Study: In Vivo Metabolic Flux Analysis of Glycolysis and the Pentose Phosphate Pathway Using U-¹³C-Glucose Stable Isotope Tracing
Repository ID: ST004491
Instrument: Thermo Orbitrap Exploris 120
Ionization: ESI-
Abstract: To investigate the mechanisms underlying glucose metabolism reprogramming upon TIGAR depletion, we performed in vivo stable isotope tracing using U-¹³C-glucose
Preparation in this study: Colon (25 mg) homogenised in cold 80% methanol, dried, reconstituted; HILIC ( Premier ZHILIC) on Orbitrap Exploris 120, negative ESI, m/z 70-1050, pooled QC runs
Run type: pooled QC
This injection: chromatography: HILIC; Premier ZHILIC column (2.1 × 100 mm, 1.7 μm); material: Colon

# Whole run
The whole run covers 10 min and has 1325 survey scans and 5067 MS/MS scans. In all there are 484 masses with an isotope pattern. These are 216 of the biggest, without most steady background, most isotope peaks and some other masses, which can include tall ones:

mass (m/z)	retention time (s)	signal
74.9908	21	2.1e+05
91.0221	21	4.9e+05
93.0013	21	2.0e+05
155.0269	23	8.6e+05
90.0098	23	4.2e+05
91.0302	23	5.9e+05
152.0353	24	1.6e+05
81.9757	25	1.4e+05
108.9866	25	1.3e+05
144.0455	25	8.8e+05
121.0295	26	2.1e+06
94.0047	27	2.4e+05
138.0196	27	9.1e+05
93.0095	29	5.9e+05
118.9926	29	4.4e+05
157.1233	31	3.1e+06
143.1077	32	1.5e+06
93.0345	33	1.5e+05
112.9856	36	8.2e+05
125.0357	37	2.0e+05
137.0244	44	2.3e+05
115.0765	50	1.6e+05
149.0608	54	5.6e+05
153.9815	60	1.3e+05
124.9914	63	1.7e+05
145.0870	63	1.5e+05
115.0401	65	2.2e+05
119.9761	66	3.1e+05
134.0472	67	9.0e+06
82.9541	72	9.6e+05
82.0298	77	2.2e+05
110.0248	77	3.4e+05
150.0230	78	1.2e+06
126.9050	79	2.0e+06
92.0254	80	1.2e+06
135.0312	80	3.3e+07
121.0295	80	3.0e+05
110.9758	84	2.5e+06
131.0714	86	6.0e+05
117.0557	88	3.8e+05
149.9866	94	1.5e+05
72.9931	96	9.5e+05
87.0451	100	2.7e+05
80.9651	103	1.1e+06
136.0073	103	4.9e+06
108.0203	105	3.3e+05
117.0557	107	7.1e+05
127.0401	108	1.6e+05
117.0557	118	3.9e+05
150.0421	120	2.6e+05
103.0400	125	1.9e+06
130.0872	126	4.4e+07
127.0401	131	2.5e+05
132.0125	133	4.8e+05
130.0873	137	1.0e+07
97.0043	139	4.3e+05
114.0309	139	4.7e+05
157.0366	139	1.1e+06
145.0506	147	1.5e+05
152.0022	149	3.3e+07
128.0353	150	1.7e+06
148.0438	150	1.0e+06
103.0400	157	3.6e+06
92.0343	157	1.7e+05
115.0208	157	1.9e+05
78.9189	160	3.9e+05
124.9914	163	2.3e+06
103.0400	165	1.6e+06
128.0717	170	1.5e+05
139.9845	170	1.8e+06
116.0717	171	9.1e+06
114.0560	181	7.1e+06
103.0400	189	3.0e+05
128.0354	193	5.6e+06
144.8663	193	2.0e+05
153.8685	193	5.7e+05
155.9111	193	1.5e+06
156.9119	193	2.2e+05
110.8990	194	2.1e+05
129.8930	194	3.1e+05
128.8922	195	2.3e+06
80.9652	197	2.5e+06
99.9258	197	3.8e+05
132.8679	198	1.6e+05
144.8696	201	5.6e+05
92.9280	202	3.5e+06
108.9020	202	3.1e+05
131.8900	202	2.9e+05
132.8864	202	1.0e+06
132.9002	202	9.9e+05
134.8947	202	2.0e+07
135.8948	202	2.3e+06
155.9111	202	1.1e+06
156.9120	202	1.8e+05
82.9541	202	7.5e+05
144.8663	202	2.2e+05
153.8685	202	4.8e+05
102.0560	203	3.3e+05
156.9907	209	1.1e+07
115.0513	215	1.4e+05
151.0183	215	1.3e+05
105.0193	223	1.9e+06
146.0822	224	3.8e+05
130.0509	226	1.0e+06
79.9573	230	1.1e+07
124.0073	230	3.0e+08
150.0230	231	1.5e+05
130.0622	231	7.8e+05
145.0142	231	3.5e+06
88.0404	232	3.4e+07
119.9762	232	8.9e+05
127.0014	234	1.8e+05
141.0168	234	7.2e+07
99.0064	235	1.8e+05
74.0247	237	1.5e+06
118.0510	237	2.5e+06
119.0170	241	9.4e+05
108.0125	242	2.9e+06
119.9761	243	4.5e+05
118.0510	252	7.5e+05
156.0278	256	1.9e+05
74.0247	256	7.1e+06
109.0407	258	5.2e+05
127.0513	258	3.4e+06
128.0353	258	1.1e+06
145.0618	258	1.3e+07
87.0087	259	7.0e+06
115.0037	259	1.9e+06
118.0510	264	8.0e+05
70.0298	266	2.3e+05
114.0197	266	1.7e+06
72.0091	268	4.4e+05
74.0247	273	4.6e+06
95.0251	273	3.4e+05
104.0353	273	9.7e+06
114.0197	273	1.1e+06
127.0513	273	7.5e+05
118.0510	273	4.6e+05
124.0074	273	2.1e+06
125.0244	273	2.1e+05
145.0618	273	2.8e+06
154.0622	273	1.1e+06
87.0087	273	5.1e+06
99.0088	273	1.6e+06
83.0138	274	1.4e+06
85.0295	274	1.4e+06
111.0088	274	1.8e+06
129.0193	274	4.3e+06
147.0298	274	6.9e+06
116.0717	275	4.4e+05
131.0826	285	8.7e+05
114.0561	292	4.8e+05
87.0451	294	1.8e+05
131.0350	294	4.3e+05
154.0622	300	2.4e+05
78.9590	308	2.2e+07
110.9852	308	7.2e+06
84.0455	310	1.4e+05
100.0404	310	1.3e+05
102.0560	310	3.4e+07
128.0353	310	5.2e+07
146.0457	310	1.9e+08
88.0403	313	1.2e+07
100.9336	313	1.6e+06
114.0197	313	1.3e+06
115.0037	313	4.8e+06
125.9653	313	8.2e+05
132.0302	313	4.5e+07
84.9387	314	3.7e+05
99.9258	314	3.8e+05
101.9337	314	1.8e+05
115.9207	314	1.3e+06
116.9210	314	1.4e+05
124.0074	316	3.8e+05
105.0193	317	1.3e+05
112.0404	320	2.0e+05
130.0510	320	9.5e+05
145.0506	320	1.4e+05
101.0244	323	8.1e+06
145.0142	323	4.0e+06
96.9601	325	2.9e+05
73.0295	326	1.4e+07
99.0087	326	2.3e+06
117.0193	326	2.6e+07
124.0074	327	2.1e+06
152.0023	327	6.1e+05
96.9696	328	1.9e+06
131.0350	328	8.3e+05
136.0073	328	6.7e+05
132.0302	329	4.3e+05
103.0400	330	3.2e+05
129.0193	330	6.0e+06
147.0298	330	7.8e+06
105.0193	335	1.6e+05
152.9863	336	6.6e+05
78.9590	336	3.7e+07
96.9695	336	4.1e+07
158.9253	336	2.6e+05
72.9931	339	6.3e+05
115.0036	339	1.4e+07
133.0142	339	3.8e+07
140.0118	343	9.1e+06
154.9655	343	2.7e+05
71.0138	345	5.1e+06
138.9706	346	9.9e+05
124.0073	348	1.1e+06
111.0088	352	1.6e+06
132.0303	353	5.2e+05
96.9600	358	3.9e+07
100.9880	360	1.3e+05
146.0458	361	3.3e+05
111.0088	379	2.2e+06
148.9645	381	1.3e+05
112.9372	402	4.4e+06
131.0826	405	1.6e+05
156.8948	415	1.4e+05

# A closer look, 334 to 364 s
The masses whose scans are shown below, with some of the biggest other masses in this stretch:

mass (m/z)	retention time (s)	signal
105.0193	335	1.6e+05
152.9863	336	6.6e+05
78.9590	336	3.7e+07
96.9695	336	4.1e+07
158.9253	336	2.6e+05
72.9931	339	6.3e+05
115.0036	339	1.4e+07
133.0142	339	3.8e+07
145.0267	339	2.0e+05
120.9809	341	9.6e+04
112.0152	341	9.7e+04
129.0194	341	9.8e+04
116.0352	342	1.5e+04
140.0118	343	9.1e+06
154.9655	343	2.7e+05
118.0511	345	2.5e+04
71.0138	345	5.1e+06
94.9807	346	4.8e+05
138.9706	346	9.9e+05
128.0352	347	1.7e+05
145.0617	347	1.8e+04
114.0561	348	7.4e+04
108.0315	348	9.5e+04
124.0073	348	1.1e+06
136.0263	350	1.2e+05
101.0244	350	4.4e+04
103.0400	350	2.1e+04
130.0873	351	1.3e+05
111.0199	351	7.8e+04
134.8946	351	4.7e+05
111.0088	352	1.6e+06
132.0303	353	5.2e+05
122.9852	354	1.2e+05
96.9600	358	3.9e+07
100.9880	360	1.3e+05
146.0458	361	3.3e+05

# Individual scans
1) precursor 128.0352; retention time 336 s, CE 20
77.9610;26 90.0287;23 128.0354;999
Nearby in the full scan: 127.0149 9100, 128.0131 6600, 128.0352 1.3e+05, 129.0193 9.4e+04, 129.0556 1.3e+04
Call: Ion formula C5H6NO3-; adduct and structure open. This scan alone may not settle the call.

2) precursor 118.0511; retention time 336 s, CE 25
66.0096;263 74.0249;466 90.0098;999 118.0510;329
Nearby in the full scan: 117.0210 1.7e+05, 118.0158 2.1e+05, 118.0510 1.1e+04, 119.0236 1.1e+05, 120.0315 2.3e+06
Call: Ion formula C4H8NO3-; adduct and structure open. The spectrum may be mixed.

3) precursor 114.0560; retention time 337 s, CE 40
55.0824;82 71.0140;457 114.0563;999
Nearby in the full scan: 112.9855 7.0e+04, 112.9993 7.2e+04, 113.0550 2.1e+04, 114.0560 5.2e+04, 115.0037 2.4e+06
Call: Likely formula C5H9NO2 ([M-H]-, ion C5H8NO2-). This scan alone may not settle the call.
Ranked candidates for C5H9NO2 [M-H]-:
- 1-methylazetidine-2-carboxylic acid, CN1CCC1C(=O)O: 12%
- 2-(ethenylamino)propanoic acid, C=CNC(C)C(=O)O: 5%
- 3-aminocyclobutane-1-carboxylic acid, NC1CC(C(=O)O)C1: 5%
- 2-aminocyclobutane-1-carboxylic acid, NC1CCC1C(=O)O: 4%
- 4-methylazetidine-2-carboxylic acid, CC1CC(C(=O)O)N1: 4%
- something else: 70%
Peaks:
- 114.0563 = precursor
- 71.0140 = C3H3O2- loss of C2H5N

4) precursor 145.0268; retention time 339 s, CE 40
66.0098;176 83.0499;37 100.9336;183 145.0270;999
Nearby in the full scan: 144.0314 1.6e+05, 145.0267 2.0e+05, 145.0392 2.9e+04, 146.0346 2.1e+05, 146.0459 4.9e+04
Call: Ion formula C5HN6-; adduct and structure open. This scan alone may not settle the call.

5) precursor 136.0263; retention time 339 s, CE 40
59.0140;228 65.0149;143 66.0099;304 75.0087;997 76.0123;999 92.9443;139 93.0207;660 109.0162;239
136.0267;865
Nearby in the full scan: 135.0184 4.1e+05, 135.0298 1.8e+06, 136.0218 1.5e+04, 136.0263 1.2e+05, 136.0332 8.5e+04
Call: Mass differences fit HNCO to 93.0207. Low-mass fragments fit 75.0087 C2H3O3-, 59.0140 C2H3O2-. The spectrum may be mixed.

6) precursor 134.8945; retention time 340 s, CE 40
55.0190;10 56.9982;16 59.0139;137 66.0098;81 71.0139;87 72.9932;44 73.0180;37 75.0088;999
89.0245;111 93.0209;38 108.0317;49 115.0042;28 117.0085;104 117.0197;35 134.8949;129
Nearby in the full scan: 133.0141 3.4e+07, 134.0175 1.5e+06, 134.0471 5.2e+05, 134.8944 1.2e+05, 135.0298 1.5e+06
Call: Not annotated. The spectrum may be mixed.

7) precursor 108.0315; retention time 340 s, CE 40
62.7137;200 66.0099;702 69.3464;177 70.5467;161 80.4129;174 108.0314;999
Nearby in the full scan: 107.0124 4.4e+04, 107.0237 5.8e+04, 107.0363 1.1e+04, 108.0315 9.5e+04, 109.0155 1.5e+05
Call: Ion formula probably C3H2N5-. May be an in-source fragment.

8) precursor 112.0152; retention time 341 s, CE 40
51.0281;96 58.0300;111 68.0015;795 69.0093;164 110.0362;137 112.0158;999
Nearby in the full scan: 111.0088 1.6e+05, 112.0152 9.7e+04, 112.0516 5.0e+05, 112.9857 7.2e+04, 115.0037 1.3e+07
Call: Likely formula C3H3N3O2 ([M-H]-, ion C3H2N3O2-).
Peaks:
- 112.0158 = precursor
- 69.0093 = C2HN2O- loss of HNCO
- 68.0015 = C2N2O-•

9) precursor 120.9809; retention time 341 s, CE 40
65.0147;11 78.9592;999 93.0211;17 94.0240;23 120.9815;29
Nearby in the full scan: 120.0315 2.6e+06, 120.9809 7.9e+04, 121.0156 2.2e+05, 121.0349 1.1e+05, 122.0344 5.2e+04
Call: Ion formula probably CH2N2O3P-. The spectrum may be mixed.
Peaks:
- 120.9815 = precursor
- 78.9592 = O3P- loss of CH2N2

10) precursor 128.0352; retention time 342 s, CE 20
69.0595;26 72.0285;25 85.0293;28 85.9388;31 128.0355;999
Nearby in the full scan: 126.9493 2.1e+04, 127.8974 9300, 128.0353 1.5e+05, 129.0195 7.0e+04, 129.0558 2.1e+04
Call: Ion formula C5H6NO3-; adduct and structure open.

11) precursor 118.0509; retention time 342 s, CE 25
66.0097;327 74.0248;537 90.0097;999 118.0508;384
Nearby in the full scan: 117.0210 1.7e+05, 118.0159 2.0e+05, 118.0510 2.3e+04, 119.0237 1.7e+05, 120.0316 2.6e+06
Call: Ion formula C4H8NO3-; adduct and structure open. The spectrum may be mixed.

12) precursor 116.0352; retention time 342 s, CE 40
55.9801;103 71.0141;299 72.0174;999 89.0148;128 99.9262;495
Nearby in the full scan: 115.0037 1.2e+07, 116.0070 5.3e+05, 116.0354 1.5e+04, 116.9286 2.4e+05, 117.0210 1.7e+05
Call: Ion formula probably C4H6NO3-. The spectrum may be mixed.

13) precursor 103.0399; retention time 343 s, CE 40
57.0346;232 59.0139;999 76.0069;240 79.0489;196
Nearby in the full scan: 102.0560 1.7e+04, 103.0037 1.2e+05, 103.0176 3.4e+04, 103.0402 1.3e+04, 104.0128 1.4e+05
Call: Ion formula C4H7O3-; adduct and structure open.
Peaks:
- 59.0139 = C2H3O2- loss of C2H4O
- 57.0346 = C3H5O- loss of CH2O2

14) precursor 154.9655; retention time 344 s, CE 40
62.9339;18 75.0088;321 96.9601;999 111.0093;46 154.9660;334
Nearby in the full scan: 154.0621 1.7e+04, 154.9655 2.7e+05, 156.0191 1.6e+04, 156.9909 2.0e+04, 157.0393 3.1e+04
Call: Likely 2-(sulfooxy)acetic acid, O=C(O)COS(=O)(=O)O (C2H4O6S, [M-H]-). Class: Organic sulfuric acids and derivatives.
Ranked candidates for C2H4O6S [M-H]-:
- 2-(sulfooxy)acetic acid, O=C(O)COS(=O)(=O)O: 78%
- something else: 22%
Peaks:
- 154.9660 = precursor
- 96.9601 = HO4S- hydrogen sulfate
- 75.0088 = C2H3O3- loss of SO3

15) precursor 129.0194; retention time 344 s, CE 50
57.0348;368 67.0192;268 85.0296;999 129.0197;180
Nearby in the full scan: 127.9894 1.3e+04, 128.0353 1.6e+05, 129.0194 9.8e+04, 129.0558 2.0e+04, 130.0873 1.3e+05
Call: Ion formula C5H5O4-; adduct and structure open.
Peaks:
- 129.0197 = precursor
- 85.0296 = C4H5O2- loss of CO2
- 67.0192 = C4H3O- loss of CH2O3
- 57.0348 = C3H5O- loss of C2O3

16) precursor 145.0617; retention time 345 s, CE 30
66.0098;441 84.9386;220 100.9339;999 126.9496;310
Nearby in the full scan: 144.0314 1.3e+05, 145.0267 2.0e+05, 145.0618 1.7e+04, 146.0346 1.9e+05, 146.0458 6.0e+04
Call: Ion formula probably C5H9N2O3-. This scan alone may not settle the call. The spectrum may be mixed.

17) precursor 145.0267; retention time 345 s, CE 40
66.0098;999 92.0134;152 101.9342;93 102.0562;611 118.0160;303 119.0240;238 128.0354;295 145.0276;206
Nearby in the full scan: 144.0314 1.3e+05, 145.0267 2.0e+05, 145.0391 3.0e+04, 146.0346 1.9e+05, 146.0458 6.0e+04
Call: Ion formula C5HN6-; adduct and structure open. This scan alone may not settle the call.

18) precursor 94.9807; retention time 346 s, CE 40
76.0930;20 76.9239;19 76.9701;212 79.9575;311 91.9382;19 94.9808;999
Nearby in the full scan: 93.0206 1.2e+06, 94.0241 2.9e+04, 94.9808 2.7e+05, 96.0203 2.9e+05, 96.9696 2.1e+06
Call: Ion formula CH3O3S-; adduct and structure open. May be an in-source fragment.
Peaks:
- 94.9808 = precursor
- 76.9701 = CHO2S- loss of H2O

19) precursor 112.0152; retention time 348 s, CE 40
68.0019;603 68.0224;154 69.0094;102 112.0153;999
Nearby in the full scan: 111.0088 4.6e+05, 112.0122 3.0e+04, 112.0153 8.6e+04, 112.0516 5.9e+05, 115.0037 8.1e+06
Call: Likely formula C3H3N3O2 ([M-H]-, ion C3H2N3O2-).
Peaks:
- 112.0153 = precursor
- 69.0094 = C2HN2O- loss of HNCO
- 68.0019 = C2N2O-•

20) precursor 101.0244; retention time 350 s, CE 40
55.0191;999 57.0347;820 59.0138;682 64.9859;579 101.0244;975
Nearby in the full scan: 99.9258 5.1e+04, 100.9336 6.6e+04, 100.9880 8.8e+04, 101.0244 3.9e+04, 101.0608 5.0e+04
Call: Ion formula C4H5O3-; adduct and structure open.
Peaks:
- 101.0244 = precursor
- 59.0138 = C2H3O2- loss of C2H2O
- 57.0347 = C3H5O- loss of CO2
- 55.0191 = C3H3O- loss of CH2O2

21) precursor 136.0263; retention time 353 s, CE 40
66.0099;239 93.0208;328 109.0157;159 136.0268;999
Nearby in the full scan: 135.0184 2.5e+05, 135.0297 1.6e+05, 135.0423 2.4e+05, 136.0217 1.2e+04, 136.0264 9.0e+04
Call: Ion formula C4H2N5O-; adduct and structure open.

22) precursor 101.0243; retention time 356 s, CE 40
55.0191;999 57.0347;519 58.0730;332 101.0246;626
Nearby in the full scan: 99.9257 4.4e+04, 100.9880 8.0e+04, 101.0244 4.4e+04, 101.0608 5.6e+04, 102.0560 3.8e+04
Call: Ion formula C4H5O3-; adduct and structure open.
Peaks:
- 101.0246 = precursor
- 57.0347 = C3H5O- loss of CO2
- 55.0191 = C3H3O- loss of CH2O2

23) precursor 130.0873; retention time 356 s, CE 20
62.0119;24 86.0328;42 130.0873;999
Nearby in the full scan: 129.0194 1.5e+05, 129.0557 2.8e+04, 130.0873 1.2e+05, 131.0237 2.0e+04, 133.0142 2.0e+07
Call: Ion formula C6H12NO2-; adduct and structure open. This scan alone may not settle the call.

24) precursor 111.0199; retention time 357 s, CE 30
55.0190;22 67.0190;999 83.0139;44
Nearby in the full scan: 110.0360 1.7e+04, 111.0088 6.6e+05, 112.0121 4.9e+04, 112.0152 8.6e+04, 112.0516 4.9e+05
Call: Likely formula C4H4N2O2 ([M-H]-, ion C4H3N2O2-). The spectrum may be mixed.

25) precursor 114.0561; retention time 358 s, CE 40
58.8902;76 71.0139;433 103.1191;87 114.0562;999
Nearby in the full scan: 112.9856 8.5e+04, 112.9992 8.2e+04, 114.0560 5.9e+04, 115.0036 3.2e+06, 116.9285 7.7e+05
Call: Likely formula C5H9NO2 ([M-H]-, ion C5H8NO2-).
Peaks:
- 114.0562 = precursor
- 71.0139 = C3H3O2- loss of C2H5N

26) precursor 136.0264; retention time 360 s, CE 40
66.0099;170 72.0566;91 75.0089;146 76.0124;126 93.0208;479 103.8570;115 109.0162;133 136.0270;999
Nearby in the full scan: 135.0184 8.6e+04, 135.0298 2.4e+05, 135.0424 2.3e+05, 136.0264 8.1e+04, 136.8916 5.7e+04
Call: Ion formula C4H2N5O-; adduct and structure open.

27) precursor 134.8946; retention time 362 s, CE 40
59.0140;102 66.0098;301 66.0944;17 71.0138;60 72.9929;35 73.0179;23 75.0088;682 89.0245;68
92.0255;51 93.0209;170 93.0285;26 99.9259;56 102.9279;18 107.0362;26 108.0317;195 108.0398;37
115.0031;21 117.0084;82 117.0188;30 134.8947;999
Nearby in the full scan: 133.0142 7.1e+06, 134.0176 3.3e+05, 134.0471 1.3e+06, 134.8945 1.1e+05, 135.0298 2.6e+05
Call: Unknown. The spectrum may be mixed.

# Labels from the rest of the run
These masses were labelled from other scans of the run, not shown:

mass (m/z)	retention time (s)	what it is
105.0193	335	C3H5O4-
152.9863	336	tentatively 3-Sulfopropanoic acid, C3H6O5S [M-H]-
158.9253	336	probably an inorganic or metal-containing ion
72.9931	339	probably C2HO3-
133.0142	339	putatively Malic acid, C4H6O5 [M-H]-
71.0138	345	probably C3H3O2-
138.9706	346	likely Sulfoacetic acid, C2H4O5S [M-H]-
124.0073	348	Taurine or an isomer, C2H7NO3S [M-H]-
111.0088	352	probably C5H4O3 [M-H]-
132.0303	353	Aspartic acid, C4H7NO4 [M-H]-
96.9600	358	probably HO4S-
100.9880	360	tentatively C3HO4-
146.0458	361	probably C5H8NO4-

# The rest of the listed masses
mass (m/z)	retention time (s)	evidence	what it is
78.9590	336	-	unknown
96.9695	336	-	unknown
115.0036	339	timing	probably [M-H-H2O]- of the molecule that gives 133.0142 (putatively Malic acid)
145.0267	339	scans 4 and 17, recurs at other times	probably C5HN6- (perhaps background, or a peak's tail)
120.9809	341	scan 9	tentatively CH2N2O3P- (the spectrum may be mixed)
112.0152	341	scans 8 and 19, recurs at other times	probably C3H3N3O2 [M-H]- (perhaps background, or a peak's tail)
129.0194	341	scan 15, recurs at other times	C5H5O4- (perhaps background, or a peak's tail)
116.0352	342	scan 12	tentatively C4H6NO3- (the spectrum may be mixed)
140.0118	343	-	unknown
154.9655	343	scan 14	likely 2-(sulfooxy)acetic acid, C2H4O6S [M-H]-
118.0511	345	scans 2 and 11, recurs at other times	probably C4H8NO3- (the spectrum may be mixed) (perhaps background, or a peak's tail)
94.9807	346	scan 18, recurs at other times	CH3O3S- (perhaps background, or a peak's tail)
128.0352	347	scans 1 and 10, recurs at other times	probably C5H6NO3- (perhaps background, or a peak's tail)
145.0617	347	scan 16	tentatively C5H9N2O3- (the spectrum may be mixed)
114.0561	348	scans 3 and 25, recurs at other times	probably C5H9NO2 [M-H]- (perhaps background, or a peak's tail)
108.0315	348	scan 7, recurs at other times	tentatively C3H2N5- (perhaps background, or a peak's tail)
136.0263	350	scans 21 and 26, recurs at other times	C4H2N5O- (perhaps background, or a peak's tail)
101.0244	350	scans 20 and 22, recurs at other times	C4H5O3- (perhaps background, or a peak's tail)
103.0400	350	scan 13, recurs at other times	C4H7O3- (perhaps background, or a peak's tail)
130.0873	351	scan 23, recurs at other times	probably C6H12NO2- (perhaps background, or a peak's tail)
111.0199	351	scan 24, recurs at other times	probably C4H4N2O2 [M-H]- (the spectrum may be mixed) (perhaps background, or a peak's tail)
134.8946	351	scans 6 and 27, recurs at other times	unknown (perhaps background, or a peak's tail)
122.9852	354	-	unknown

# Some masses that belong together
- At 339 s, 2 masses probably come from one molecule, putatively Malic acid (C4H6O5): 133.0142 [M-H]- and 115.0036 [M-H-H2O]-.